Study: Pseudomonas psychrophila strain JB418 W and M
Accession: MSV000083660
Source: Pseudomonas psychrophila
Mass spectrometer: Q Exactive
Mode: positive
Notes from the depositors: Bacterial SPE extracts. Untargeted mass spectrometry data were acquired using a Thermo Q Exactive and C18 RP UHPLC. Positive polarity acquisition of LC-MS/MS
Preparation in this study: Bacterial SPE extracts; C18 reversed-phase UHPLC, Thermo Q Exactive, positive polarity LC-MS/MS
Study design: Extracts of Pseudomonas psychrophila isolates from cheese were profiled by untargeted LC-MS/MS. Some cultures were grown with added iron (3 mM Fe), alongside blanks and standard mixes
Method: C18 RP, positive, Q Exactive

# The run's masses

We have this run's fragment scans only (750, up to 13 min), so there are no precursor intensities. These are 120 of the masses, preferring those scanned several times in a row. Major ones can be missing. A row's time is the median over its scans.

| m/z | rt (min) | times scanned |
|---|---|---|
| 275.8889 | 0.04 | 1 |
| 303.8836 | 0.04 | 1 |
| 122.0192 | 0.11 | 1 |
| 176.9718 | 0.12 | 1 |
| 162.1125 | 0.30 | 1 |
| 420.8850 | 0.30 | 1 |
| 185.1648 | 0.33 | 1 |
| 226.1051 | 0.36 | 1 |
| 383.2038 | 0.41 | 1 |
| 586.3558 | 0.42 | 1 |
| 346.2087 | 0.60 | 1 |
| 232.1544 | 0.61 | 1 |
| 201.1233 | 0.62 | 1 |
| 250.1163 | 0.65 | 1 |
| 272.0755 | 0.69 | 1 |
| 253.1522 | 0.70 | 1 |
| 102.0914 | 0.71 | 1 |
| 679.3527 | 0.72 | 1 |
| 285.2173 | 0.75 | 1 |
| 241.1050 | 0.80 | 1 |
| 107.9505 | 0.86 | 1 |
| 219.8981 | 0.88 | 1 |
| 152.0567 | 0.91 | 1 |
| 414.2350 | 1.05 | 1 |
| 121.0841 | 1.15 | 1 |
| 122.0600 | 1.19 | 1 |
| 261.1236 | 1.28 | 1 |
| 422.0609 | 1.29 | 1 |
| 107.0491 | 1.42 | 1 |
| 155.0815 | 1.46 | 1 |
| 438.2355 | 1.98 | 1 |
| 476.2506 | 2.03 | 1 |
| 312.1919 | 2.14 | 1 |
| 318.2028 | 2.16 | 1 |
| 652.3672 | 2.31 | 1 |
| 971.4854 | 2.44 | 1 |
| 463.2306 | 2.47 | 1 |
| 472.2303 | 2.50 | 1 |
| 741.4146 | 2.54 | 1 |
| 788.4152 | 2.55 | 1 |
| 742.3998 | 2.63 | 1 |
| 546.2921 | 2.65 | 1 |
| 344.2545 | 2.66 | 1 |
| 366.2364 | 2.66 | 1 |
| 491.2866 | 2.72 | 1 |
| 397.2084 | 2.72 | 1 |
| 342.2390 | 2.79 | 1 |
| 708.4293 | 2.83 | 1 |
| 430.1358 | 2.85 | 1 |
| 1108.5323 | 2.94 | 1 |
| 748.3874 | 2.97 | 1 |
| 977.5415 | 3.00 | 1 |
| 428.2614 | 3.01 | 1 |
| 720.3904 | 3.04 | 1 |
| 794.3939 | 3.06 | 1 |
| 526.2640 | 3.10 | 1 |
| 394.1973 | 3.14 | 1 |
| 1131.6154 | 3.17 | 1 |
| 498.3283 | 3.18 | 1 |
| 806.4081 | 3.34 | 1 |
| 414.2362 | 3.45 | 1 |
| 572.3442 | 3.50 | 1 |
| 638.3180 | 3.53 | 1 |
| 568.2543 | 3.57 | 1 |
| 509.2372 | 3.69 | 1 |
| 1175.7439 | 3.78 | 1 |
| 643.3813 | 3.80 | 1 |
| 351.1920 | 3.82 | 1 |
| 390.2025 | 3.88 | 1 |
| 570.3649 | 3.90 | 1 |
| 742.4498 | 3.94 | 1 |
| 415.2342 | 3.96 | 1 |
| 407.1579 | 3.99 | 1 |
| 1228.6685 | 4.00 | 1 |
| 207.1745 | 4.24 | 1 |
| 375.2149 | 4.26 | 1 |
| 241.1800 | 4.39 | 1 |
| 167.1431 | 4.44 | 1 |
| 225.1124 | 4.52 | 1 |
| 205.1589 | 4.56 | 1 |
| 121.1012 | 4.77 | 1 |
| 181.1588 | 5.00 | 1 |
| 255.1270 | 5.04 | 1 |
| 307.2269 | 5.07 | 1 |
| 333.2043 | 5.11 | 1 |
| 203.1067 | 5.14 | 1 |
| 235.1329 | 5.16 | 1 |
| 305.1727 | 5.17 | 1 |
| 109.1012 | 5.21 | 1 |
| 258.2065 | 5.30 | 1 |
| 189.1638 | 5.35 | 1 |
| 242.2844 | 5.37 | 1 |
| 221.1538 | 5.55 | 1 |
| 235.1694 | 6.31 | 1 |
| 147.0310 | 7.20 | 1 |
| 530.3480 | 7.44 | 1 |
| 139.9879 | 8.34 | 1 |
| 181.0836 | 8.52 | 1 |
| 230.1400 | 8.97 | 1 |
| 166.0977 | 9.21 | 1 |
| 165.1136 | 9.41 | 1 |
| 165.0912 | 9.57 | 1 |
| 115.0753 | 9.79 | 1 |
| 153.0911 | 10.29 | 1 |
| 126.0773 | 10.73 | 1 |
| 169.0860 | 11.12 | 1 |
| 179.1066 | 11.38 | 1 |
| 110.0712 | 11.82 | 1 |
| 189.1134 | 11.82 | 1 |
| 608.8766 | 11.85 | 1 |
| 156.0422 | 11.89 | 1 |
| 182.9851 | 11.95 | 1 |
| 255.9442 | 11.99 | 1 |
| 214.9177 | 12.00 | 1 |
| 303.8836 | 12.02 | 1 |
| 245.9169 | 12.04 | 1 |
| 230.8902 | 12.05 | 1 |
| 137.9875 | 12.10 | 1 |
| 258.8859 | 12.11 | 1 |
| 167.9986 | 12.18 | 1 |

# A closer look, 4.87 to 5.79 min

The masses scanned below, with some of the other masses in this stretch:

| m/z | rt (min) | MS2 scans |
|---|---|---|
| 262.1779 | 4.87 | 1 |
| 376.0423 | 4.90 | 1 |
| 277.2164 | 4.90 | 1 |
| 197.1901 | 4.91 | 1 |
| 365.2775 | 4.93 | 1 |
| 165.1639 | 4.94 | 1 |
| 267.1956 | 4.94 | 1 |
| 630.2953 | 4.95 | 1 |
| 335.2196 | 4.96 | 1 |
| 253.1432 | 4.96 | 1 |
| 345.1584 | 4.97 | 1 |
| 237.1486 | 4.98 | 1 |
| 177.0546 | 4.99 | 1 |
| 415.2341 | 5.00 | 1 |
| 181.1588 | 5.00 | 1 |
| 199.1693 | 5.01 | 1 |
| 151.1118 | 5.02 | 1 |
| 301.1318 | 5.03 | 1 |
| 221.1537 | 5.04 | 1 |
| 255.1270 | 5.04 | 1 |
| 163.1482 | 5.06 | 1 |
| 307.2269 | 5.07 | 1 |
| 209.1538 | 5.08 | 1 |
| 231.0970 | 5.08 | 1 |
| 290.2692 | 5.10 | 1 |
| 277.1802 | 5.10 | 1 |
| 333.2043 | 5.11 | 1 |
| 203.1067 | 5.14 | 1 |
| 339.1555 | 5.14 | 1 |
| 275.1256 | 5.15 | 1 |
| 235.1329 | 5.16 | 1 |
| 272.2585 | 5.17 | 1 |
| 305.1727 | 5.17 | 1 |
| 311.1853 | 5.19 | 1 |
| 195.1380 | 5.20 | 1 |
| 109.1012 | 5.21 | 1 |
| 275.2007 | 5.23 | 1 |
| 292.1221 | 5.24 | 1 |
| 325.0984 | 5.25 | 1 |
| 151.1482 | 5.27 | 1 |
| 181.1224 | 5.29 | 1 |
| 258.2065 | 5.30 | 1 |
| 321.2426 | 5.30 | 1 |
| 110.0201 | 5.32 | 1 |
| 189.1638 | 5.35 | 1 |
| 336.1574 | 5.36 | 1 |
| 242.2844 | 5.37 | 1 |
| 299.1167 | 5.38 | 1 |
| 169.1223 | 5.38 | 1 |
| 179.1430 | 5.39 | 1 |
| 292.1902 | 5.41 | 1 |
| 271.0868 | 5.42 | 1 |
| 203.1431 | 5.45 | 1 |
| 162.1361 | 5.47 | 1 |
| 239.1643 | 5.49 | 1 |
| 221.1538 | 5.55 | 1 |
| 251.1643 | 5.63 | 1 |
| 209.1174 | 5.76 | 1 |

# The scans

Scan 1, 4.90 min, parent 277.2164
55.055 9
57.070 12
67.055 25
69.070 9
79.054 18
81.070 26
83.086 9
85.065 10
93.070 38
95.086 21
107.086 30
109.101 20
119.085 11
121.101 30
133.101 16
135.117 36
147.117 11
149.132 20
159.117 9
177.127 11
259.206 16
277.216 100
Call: The ion is C18H29O2+.
Assigned peaks:
  m/z 55.055 C4H7+
  m/z 57.070 C4H9+
  m/z 67.055 C5H7+
  m/z 69.070 C5H9+
  m/z 79.054 C6H7+
  m/z 81.070 C6H9+
  m/z 83.086 C6H11+
  m/z 85.065 C5H9O+
  m/z 93.070 C7H9+
  m/z 95.086 C7H11+
  m/z 107.086 C8H11+
  m/z 109.101 C8H13+
  m/z 119.085 C9H11+
  m/z 121.101 C9H13+
  m/z 133.101 C10H13+
  m/z 135.117 C10H15+
  m/z 147.117 C11H15+
  m/z 149.132 C11H17+
  m/z 159.117 C12H15+
  m/z 177.127 C12H17O+
  m/z 259.206 C18H27O+ loss of H2O
  m/z 277.216 C18H29O2+ precursor

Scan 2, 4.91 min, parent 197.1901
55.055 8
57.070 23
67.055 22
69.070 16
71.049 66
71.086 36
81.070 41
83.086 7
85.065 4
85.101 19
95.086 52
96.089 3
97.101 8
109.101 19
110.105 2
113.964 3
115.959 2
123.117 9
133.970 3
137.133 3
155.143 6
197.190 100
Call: The ion is C13H25O+.
Assigned peaks:
  m/z 55.055 C4H7+
  m/z 57.070 C4H9+
  m/z 67.055 C5H7+
  m/z 69.070 C5H9+
  m/z 71.049 C4H7O+
  m/z 71.086 C5H11+
  m/z 81.070 C6H9+
  m/z 83.086 C6H11+
  m/z 85.065 C5H9O+
  m/z 85.101 C6H13+
  m/z 95.086 C7H11+
  m/z 97.101 C7H13+
  m/z 109.101 C8H13+ loss of C5H12O
  m/z 123.117 C9H15+ loss of C4H10O
  m/z 137.133 C10H17+ loss of C3H8O
  m/z 155.143 C10H19O+ loss of C3H6
  m/z 197.190 C13H25O+ precursor

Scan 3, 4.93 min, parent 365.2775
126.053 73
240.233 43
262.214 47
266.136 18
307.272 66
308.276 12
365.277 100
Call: Lauramidopropyl betaine, CCCCCCCCCCCC(=O)NCCC[N+](C)(C)CC(=O)[O-] or a close isomer (C19H38N2O3, [M+Na]+).
Assigned peaks:
  m/z 126.053 C4H9NNaO2+
  m/z 240.233 C15H30NO+
  m/z 262.214 C15H29NNaO+
  m/z 307.272 C17H36N2NaO+ loss of C2H2O2
  m/z 365.277 C19H38N2NaO3+ precursor

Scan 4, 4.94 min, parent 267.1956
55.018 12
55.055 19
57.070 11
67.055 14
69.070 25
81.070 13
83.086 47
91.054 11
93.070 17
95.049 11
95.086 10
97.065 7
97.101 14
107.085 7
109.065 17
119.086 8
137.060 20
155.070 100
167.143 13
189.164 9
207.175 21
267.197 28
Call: The ion is C16H27O3+.
Assigned peaks:
  m/z 55.018 C3H3O+
  m/z 55.055 C4H7+
  m/z 57.070 C4H9+
  m/z 67.055 C5H7+
  m/z 69.070 C5H9+
  m/z 81.070 C6H9+
  m/z 83.086 C6H11+
  m/z 91.054 C7H7+
  m/z 93.070 C7H9+
  m/z 95.049 C6H7O+
  m/z 95.086 C7H11+
  m/z 97.065 C6H9O+
  m/z 97.101 C7H13+
  m/z 107.085 C8H11+
  m/z 109.065 C7H9O+
  m/z 119.086 C9H11+
  m/z 137.060 C8H9O2+
  m/z 155.070 C8H11O3+
  m/z 167.143 C11H19O+
  m/z 189.164 C14H21+ loss of C2H6O3
  m/z 207.175 C14H23O+ loss of C2H4O2
  m/z 267.197 C16H27O3+ precursor

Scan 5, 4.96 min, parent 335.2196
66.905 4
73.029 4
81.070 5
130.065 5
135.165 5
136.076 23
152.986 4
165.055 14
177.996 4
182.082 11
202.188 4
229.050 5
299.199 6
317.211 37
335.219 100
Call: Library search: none. No confident formula. Losses from the precursor: 2 H2O to 299.199. Fragments with one fitting formula: 130.065 C9H8N+, 81.070 C6H9+.

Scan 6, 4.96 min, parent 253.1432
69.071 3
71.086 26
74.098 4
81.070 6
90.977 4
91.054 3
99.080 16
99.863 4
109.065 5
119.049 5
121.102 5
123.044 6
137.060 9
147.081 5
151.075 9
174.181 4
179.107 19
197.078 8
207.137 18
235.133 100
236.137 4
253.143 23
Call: Likely formula C14H20O4 ([M+H]+, ion C14H21O4+).
Assigned peaks:
  m/z 71.086 C5H11+
  m/z 81.070 C6H9+
  m/z 99.080 C6H11O+
  m/z 109.065 C7H9O+
  m/z 119.049 C8H7O+
  m/z 121.102 C9H13+
  m/z 123.044 C7H7O2+
  m/z 137.060 C8H9O2+
  m/z 147.081 C10H11O+
  m/z 151.075 C9H11O2+
  m/z 179.107 C11H15O2+ loss of C3H6O2
  m/z 207.137 C13H19O2+ loss of CH2O2
  m/z 235.133 C14H19O3+ loss of H2O
  m/z 253.143 C14H21O4+ precursor

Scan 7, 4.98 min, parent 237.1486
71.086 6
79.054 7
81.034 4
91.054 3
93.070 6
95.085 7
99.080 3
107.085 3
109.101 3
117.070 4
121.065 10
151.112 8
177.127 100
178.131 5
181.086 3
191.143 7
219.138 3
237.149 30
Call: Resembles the [M+H-H2O]+ spectrum of Dihydrojasmonic Acid (CCCCCC1C(=O)CCC1CC(=O)O, m/z 195.1380); the precursor differs by +C2H2O. Ion formula C14H21O3+. The link is tentative.
Assigned peaks:
  m/z 71.086 C5H11+
  m/z 79.054 C6H7+
  m/z 91.054 C7H7+
  m/z 93.070 C7H9+
  m/z 95.085 C7H11+
  m/z 99.080 C6H11O+
  m/z 107.085 C8H11+
  m/z 109.101 C8H13+
  m/z 117.070 C9H9+
  m/z 121.065 C8H9O+
  m/z 151.112 C10H15O+ loss of C4H6O2
  m/z 177.127 C12H17O+ loss of C2H4O2
  m/z 181.086 C10H13O3+ loss of C4H8
  m/z 191.143 C13H19O+ loss of CH2O2
  m/z 219.138 C14H19O2+ loss of H2O
  m/z 237.149 C14H21O3+ precursor

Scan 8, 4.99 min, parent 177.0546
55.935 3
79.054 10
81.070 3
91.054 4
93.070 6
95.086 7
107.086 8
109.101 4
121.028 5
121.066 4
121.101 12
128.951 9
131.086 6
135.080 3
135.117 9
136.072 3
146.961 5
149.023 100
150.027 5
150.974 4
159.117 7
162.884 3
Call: The ion is C10H9O3+.
Possible structures for C10H10O4 [M+H-H2O]+ (probability):
  Monoethyl phthalate, CCOC(=O)c1ccccc1C(=O)O: 0.16
  other: 0.84
Assigned peaks:
  m/z 79.054 C6H7+ loss of C4H2O3
  m/z 91.054 C7H7+ loss of C3H2O3
  m/z 93.070 C7H9+ loss of C3O3
  m/z 121.028 C7H5O2+ loss of C3H4O
  m/z 149.023 C8H5O3+ loss of C2H4

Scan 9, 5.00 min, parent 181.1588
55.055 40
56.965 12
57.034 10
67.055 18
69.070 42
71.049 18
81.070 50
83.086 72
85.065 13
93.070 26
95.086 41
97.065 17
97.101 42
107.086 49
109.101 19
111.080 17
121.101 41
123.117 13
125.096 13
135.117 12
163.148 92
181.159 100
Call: The ion is C12H21O+.
Assigned peaks:
  m/z 55.055 C4H7+
  m/z 57.034 C3H5O+
  m/z 67.055 C5H7+
  m/z 69.070 C5H9+
  m/z 71.049 C4H7O+
  m/z 81.070 C6H9+
  m/z 83.086 C6H11+ loss of C6H10O
  m/z 85.065 C5H9O+ loss of C7H12
  m/z 93.070 C7H9+ loss of C5H12O
  m/z 95.086 C7H11+ loss of C5H10O
  m/z 97.065 C6H9O+ loss of C6H12
  m/z 97.101 C7H13+ loss of C5H8O
  m/z 107.086 C8H11+ loss of C4H10O
  m/z 109.101 C8H13+ loss of C4H8O
  m/z 111.080 C7H11O+ loss of C5H10
  m/z 121.101 C9H13+ loss of C3H8O
  m/z 123.117 C9H15+ loss of C3H6O
  m/z 125.096 C8H13O+ loss of C4H8
  m/z 135.117 C10H15+ loss of C2H6O
  m/z 163.148 C12H19+ loss of H2O
  m/z 181.159 C12H21O+ precursor

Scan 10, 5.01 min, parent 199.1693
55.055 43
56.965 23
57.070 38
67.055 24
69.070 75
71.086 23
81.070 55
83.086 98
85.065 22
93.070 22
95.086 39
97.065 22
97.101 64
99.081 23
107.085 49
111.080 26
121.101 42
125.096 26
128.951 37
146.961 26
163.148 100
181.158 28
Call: The ion is C12H23O2+.
Assigned peaks:
  m/z 55.055 C4H7+
  m/z 57.070 C4H9+
  m/z 67.055 C5H7+
  m/z 69.070 C5H9+
  m/z 71.086 C5H11+
  m/z 81.070 C6H9+
  m/z 83.086 C6H11+
  m/z 85.065 C5H9O+
  m/z 93.070 C7H9+
  m/z 95.086 C7H11+
  m/z 97.065 C6H9O+
  m/z 97.101 C7H13+
  m/z 99.081 C6H11O+
  m/z 107.085 C8H11+
  m/z 111.080 C7H11O+ loss of C5H12O
  m/z 121.101 C9H13+
  m/z 125.096 C8H13O+ loss of C4H10O
  m/z 163.148 C12H19+ loss of 2 H2O
  m/z 181.158 C12H21O+ loss of H2O

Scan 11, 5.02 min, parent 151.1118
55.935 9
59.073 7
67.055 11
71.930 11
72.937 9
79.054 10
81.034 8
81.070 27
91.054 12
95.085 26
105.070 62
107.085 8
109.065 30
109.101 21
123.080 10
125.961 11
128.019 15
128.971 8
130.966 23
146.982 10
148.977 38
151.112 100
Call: The ion is C10H15O+.
Assigned peaks:
  m/z 67.055 C5H7+ loss of C5H8O
  m/z 79.054 C6H7+ loss of C4H8O
  m/z 81.034 C5H5O+ loss of C5H10
  m/z 81.070 C6H9+ loss of C4H6O
  m/z 91.054 C7H7+ loss of C3H8O
  m/z 95.085 C7H11+ loss of C3H4O
  m/z 105.070 C8H9+ loss of C2H6O
  m/z 107.085 C8H11+ loss of C2H4O
  m/z 109.065 C7H9O+ loss of C3H6
  m/z 109.101 C8H13+ loss of C2H2O
  m/z 123.080 C8H11O+ loss of C2H4
  m/z 151.112 C10H15O+ precursor

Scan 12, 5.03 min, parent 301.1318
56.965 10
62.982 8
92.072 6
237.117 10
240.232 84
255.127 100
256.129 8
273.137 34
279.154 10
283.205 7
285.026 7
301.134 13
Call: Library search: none. No confident formula. Losses from the precursor: CO to 273.137, CH2O2 to 255.127, CH2O2 + H2O to 237.117.

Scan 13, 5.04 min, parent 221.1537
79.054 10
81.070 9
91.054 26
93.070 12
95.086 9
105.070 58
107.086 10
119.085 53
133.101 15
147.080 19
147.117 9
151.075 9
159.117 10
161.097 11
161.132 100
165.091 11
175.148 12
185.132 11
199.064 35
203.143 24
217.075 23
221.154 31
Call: The ion is C14H21O2+.
Assigned peaks:
  m/z 79.054 C6H7+
  m/z 81.070 C6H9+
  m/z 91.054 C7H7+
  m/z 93.070 C7H9+
  m/z 95.086 C7H11+
  m/z 105.070 C8H9+
  m/z 107.086 C8H11+
  m/z 119.085 C9H11+
  m/z 133.101 C10H13+ loss of C4H8O2
  m/z 147.080 C10H11O+ loss of C4H10O
  m/z 147.117 C11H15+ loss of C3H6O2
  m/z 151.075 C9H11O2+ loss of C5H10
  m/z 159.117 C12H15+ loss of C2H6O2
  m/z 161.097 C11H13O+ loss of C3H8O
  m/z 161.132 C12H17+ loss of C2H4O2
  m/z 165.091 C10H13O2+ loss of C4H8
  m/z 175.148 C13H19+ loss of CH2O2
  m/z 185.132 C14H17+ loss of 2 H2O
  m/z 203.143 C14H19O+ loss of H2O
  m/z 221.154 C14H21O2+ precursor

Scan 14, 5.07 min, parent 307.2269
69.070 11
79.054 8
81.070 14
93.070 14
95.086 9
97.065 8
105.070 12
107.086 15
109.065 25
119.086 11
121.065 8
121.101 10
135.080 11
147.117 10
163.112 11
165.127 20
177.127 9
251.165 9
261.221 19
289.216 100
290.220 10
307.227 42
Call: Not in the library, but it fragments like 6-Oxocativic acid (CC1=CC(=O)C2C(C)(C)CCCC2(C)C1CCC(C)CC(=O)O) offset by -14.0157 = -CH2. Likely C19H30O3, observed as [M+H]+. The link is tentative.
Assigned peaks:
  m/z 69.070 C5H9+
  m/z 79.054 C6H7+
  m/z 81.070 C6H9+
  m/z 93.070 C7H9+
  m/z 95.086 C7H11+
  m/z 97.065 C6H9O+
  m/z 105.070 C8H9+
  m/z 107.086 C8H11+
  m/z 109.065 C7H9O+
  m/z 119.086 C9H11+
  m/z 121.065 C8H9O+
  m/z 121.101 C9H13+
  m/z 135.080 C9H11O+
  m/z 147.117 C11H15+
  m/z 163.112 C11H15O+
  m/z 165.127 C11H17O+
  m/z 177.127 C12H17O+
  m/z 261.221 C18H29O+ loss of CH2O2
  m/z 289.216 C19H29O2+ loss of H2O
  m/z 307.227 C19H31O3+ precursor

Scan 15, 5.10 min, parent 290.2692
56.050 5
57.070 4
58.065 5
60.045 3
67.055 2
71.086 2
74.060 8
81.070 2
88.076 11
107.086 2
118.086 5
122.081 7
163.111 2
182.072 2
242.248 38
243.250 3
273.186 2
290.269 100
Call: The ion is C16H36NO3+.
Assigned peaks:
  m/z 56.050 C3H6N+
  m/z 57.070 C4H9+
  m/z 58.065 C3H8N+
  m/z 60.045 C2H6NO+
  m/z 67.055 C5H7+
  m/z 71.086 C5H11+
  m/z 74.060 C3H8NO+
  m/z 81.070 C6H9+
  m/z 88.076 C4H10NO+
  m/z 107.086 C8H11+
  m/z 118.086 C5H12NO2+
  m/z 122.081 C4H12NO3+
  m/z 242.248 C15H32NO+ loss of CH4O2
  m/z 290.269 C16H36NO3+ precursor

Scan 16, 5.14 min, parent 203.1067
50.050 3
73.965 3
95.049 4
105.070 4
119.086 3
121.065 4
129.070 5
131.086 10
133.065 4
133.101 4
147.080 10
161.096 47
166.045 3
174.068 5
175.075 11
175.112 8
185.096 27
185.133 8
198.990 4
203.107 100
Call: The ion is C13H15O2+.
Assigned peaks:
  m/z 95.049 C6H7O+
  m/z 105.070 C8H9+ loss of C5H6O2
  m/z 119.086 C9H11+ loss of C4H4O2
  m/z 121.065 C8H9O+ loss of C5H6O
  m/z 129.070 C10H9+ loss of C3H6O2
  m/z 131.086 C10H11+ loss of C3H4O2
  m/z 133.065 C9H9O+ loss of C4H6O
  m/z 133.101 C10H13+ loss of C3H2O2
  m/z 147.080 C10H11O+ loss of C3H4O
  m/z 161.096 C11H13O+ loss of C2H2O
  m/z 174.068 C11H10O2+•
  m/z 175.075 C11H11O2+ loss of C2H4
  m/z 175.112 C12H15O+ loss of CO
  m/z 185.096 C13H13O+ loss of H2O
  m/z 203.107 C13H15O2+ precursor

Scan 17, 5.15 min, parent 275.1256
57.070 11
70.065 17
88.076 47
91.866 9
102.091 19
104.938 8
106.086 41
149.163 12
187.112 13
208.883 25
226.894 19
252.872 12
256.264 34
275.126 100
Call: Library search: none. No confident formula. Fragments with one fitting formula: 106.086 C4H12NO2+, 102.091 C5H12NO+, 88.076 C4H10NO+, 70.065 C4H8N+. Often a marker: 70.065 (proline immonium); isomers are possible.

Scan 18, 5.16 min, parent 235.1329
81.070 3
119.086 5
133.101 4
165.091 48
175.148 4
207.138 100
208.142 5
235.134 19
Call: The ion is C14H19O3+.
Assigned peaks:
  m/z 119.086 C9H11+
  m/z 165.091 C10H13O2+ loss of C4H6O
  m/z 207.138 C13H19O2+ loss of CO
  m/z 235.134 C14H19O3+ precursor

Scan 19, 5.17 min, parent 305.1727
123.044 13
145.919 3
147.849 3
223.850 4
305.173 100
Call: Best ion formula, uncertain: C16H26NaO4+. This ion alone may not settle the call.
Assigned peaks:
  m/z 123.044 C7H7O2+
  m/z 305.173 C16H26NaO4+ precursor

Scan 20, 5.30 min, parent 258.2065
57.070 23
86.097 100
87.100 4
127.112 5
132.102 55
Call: Neutral formula C14H27NO3 ([M+H]+); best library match Leu-C8:0, SMILES CCCCCCCC(=O)NC(CC(C)C)C(=O)O. Regioisomers cannot be ruled out by MS2.
Assigned peaks:
  m/z 57.070 C4H9+
  m/z 86.097 C5H12N+
  m/z 127.112 C8H15O+
  m/z 132.102 C6H14NO2+

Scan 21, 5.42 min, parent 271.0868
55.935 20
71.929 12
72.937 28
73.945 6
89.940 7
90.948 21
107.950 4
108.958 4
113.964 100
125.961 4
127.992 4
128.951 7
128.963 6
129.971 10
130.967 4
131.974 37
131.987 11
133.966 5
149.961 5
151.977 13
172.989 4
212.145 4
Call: Reads as iron adduct ion (FeC11H21NO3+).

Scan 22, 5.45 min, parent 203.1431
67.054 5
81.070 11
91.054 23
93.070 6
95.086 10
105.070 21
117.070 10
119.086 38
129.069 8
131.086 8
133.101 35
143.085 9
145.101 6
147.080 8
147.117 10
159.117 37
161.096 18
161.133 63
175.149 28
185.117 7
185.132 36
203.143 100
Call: Level 3: related to the [M+H-2H2O]+ ion of Dihydrojasmonic Acid, CCCCCC1C(=O)CCC1CC(=O)O, with +C2H2 (+26.0157 Da). That gives C14H19O+. Reads as C2H2 more (two carbons and a double bond). The scaffold is a hypothesis.
Assigned peaks:
  m/z 67.054 C5H7+
  m/z 81.070 C6H9+
  m/z 91.054 C7H7+
  m/z 93.070 C7H9+
  m/z 95.086 C7H11+
  m/z 105.070 C8H9+ loss of C6H10O
  m/z 117.070 C9H9+ loss of C5H10O
  m/z 119.086 C9H11+ loss of C5H8O
  m/z 131.086 C10H11+ loss of C4H8O
  m/z 133.101 C10H13+ loss of C4H6O
  m/z 143.085 C11H11+ loss of C3H8O
  m/z 145.101 C11H13+ loss of C3H6O
  m/z 147.080 C10H11O+ loss of C4H8
  m/z 147.117 C11H15+ loss of C3H4O
  m/z 159.117 C12H15+ loss of C2H4O
  m/z 161.096 C11H13O+ loss of C3H6
  m/z 161.133 C12H17+ loss of C2H2O
  m/z 175.149 C13H19+ loss of CO
  m/z 185.132 C14H17+ loss of H2O
  m/z 203.143 C14H19O+ precursor

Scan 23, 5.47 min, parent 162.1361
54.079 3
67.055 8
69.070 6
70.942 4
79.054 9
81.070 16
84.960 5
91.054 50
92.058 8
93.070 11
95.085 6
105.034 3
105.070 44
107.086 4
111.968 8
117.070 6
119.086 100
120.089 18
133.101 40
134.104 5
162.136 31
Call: The ion is C12H17+. What was isolated is the M+1 isotope of that ion.

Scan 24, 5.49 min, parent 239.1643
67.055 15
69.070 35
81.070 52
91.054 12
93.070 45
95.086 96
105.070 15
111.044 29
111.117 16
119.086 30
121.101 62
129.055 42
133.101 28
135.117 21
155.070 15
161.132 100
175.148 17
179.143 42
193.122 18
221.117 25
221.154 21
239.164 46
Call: The ion is C14H23O3+.
Assigned peaks:
  m/z 67.055 C5H7+
  m/z 69.070 C5H9+
  m/z 81.070 C6H9+
  m/z 91.054 C7H7+
  m/z 93.070 C7H9+
  m/z 95.086 C7H11+
  m/z 105.070 C8H9+
  m/z 111.044 C6H7O2+
  m/z 111.117 C8H15+
  m/z 119.086 C9H11+
  m/z 121.101 C9H13+
  m/z 129.055 C6H9O3+
  m/z 133.101 C10H13+
  m/z 135.117 C10H15+
  m/z 155.070 C8H11O3+ loss of C6H12
  m/z 161.132 C12H17+ loss of C2H6O3
  m/z 175.148 C13H19+ loss of CH2O2 + H2O
  m/z 179.143 C12H19O+ loss of C2H4O2
  m/z 193.122 C12H17O2+ loss of C2H6O
  m/z 221.154 C14H21O2+ loss of H2O
  m/z 239.164 C14H23O3+ precursor

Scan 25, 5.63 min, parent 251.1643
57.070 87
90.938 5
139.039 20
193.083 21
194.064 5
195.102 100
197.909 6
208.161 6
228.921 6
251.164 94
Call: Tentatively 3,5-Di-Tert-Butyl-4-Hydroxybenzoic Acid, CC(C)(C)c1cc(C(=O)O)cc(C(C)(C)C)c1O (C15H22O3, [M+H]+).
Possible structures for C15H22O3 [M+H]+ (probability):
  3,5-Di-Tert-Butyl-4-Hydroxybenzoic Acid, CC(C)(C)c1cc(C(=O)O)cc(C(C)(C)C)c1O: 0.69
  other: 0.31
Assigned peaks:
  m/z 57.070 C4H9+
  m/z 139.039 C7H7O3+
  m/z 195.102 C11H15O3+ loss of C4H8
  m/z 251.164 C15H23O3+ precursor

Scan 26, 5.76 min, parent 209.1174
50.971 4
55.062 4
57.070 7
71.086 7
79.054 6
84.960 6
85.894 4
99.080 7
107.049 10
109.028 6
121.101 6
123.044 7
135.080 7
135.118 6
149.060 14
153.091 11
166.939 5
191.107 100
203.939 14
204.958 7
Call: Likely formula C12H16O3 ([M+H]+, ion C12H17O3+).
Possible structures for C12H16O3 [M+H]+ (probability):
  1-(2,4-dihydroxyphenyl)-1-hexanone, CCCCCC(=O)c1ccc(O)cc1O: 0.11
  3-(5-pentylfuran-2-yl)prop-2-enoic acid, CCCCCc1ccc(C=CC(=O)O)o1: 0.05
  other: 0.84
Assigned peaks:
  m/z 57.070 C4H9+
  m/z 71.086 C5H11+
  m/z 79.054 C6H7+
  m/z 99.080 C6H11O+
  m/z 107.049 C7H7O+
  m/z 109.028 C6H5O2+
  m/z 121.101 C9H13+ loss of C3H4O3
  m/z 123.044 C7H7O2+ loss of C5H10O
  m/z 135.080 C9H11O+ loss of C3H6O2
  m/z 135.118 C10H15+ loss of C2H2O3
  m/z 149.060 C9H9O2+ loss of C3H8O
  m/z 153.091 C9H13O2+ loss of C3H4O
  m/z 191.107 C12H15O2+ loss of H2O

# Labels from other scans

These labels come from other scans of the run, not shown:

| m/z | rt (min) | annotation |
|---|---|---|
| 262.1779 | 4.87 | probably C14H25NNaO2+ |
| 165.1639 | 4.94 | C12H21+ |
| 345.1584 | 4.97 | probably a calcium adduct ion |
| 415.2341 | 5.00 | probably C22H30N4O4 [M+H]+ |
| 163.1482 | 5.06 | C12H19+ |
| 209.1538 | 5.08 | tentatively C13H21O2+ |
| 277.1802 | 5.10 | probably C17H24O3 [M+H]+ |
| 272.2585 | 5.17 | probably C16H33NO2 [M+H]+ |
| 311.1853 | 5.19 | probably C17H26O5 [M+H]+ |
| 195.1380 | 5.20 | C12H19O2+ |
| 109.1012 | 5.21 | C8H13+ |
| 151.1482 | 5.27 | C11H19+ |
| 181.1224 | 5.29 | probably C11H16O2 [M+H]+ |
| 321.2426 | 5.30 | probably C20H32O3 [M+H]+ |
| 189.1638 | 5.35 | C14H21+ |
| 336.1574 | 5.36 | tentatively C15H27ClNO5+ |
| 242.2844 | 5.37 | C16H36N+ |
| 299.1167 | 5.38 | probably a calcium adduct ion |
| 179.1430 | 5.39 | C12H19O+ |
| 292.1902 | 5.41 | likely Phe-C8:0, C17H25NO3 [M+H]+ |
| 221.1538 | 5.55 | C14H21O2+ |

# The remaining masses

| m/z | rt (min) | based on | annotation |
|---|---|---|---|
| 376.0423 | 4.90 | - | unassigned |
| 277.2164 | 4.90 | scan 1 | C18H29O2+ |
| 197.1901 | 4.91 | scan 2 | C13H25O+ |
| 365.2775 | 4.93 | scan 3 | Lauramidopropyl betaine or an isomer, C19H38N2O3 [M+Na]+, usually a lab contaminant |
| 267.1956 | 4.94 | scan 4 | C16H27O3+ |
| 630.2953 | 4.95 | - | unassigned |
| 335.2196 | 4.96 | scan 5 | unassigned |
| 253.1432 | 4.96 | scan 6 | probably C14H20O4 [M+H]+ |
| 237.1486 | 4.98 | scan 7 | C14H21O3+ |
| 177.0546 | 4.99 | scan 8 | C10H9O3+ |
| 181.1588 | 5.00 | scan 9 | C12H21O+ |
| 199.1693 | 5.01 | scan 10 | C12H23O2+ |
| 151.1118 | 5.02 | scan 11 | C10H15O+ |
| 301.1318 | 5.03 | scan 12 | unassigned |
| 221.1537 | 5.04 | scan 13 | C14H21O2+ |
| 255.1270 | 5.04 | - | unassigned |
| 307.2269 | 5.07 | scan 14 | probably C19H30O3 [M+H]+ |
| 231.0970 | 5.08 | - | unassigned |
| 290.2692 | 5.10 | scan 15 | C16H36NO3+ |
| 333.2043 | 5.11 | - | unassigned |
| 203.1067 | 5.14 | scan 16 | C13H15O2+ |
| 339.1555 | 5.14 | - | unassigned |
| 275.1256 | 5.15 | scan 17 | unassigned |
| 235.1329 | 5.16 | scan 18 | C14H19O3+ |
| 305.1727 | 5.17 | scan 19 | tentatively C16H26NaO4+ |
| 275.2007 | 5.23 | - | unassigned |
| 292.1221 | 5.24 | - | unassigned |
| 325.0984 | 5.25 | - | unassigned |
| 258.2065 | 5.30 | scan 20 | putatively Leu-C8:0 or an isomer, C14H27NO3 [M+H]+ |
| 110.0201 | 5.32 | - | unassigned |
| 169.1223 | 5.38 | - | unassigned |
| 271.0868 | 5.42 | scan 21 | probably an iron adduct ion |
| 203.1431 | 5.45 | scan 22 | C14H19O+ |
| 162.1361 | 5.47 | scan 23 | perhaps an isotope peak of C12H17+ |
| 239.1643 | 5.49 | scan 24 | C14H23O3+ |
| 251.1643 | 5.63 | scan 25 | tentatively 3,5-Di-Tert-Butyl-4-Hydroxybenzoic Acid, C15H22O3 [M+H]+, usually a lab contaminant |
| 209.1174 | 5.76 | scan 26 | probably C12H16O3 [M+H]+ |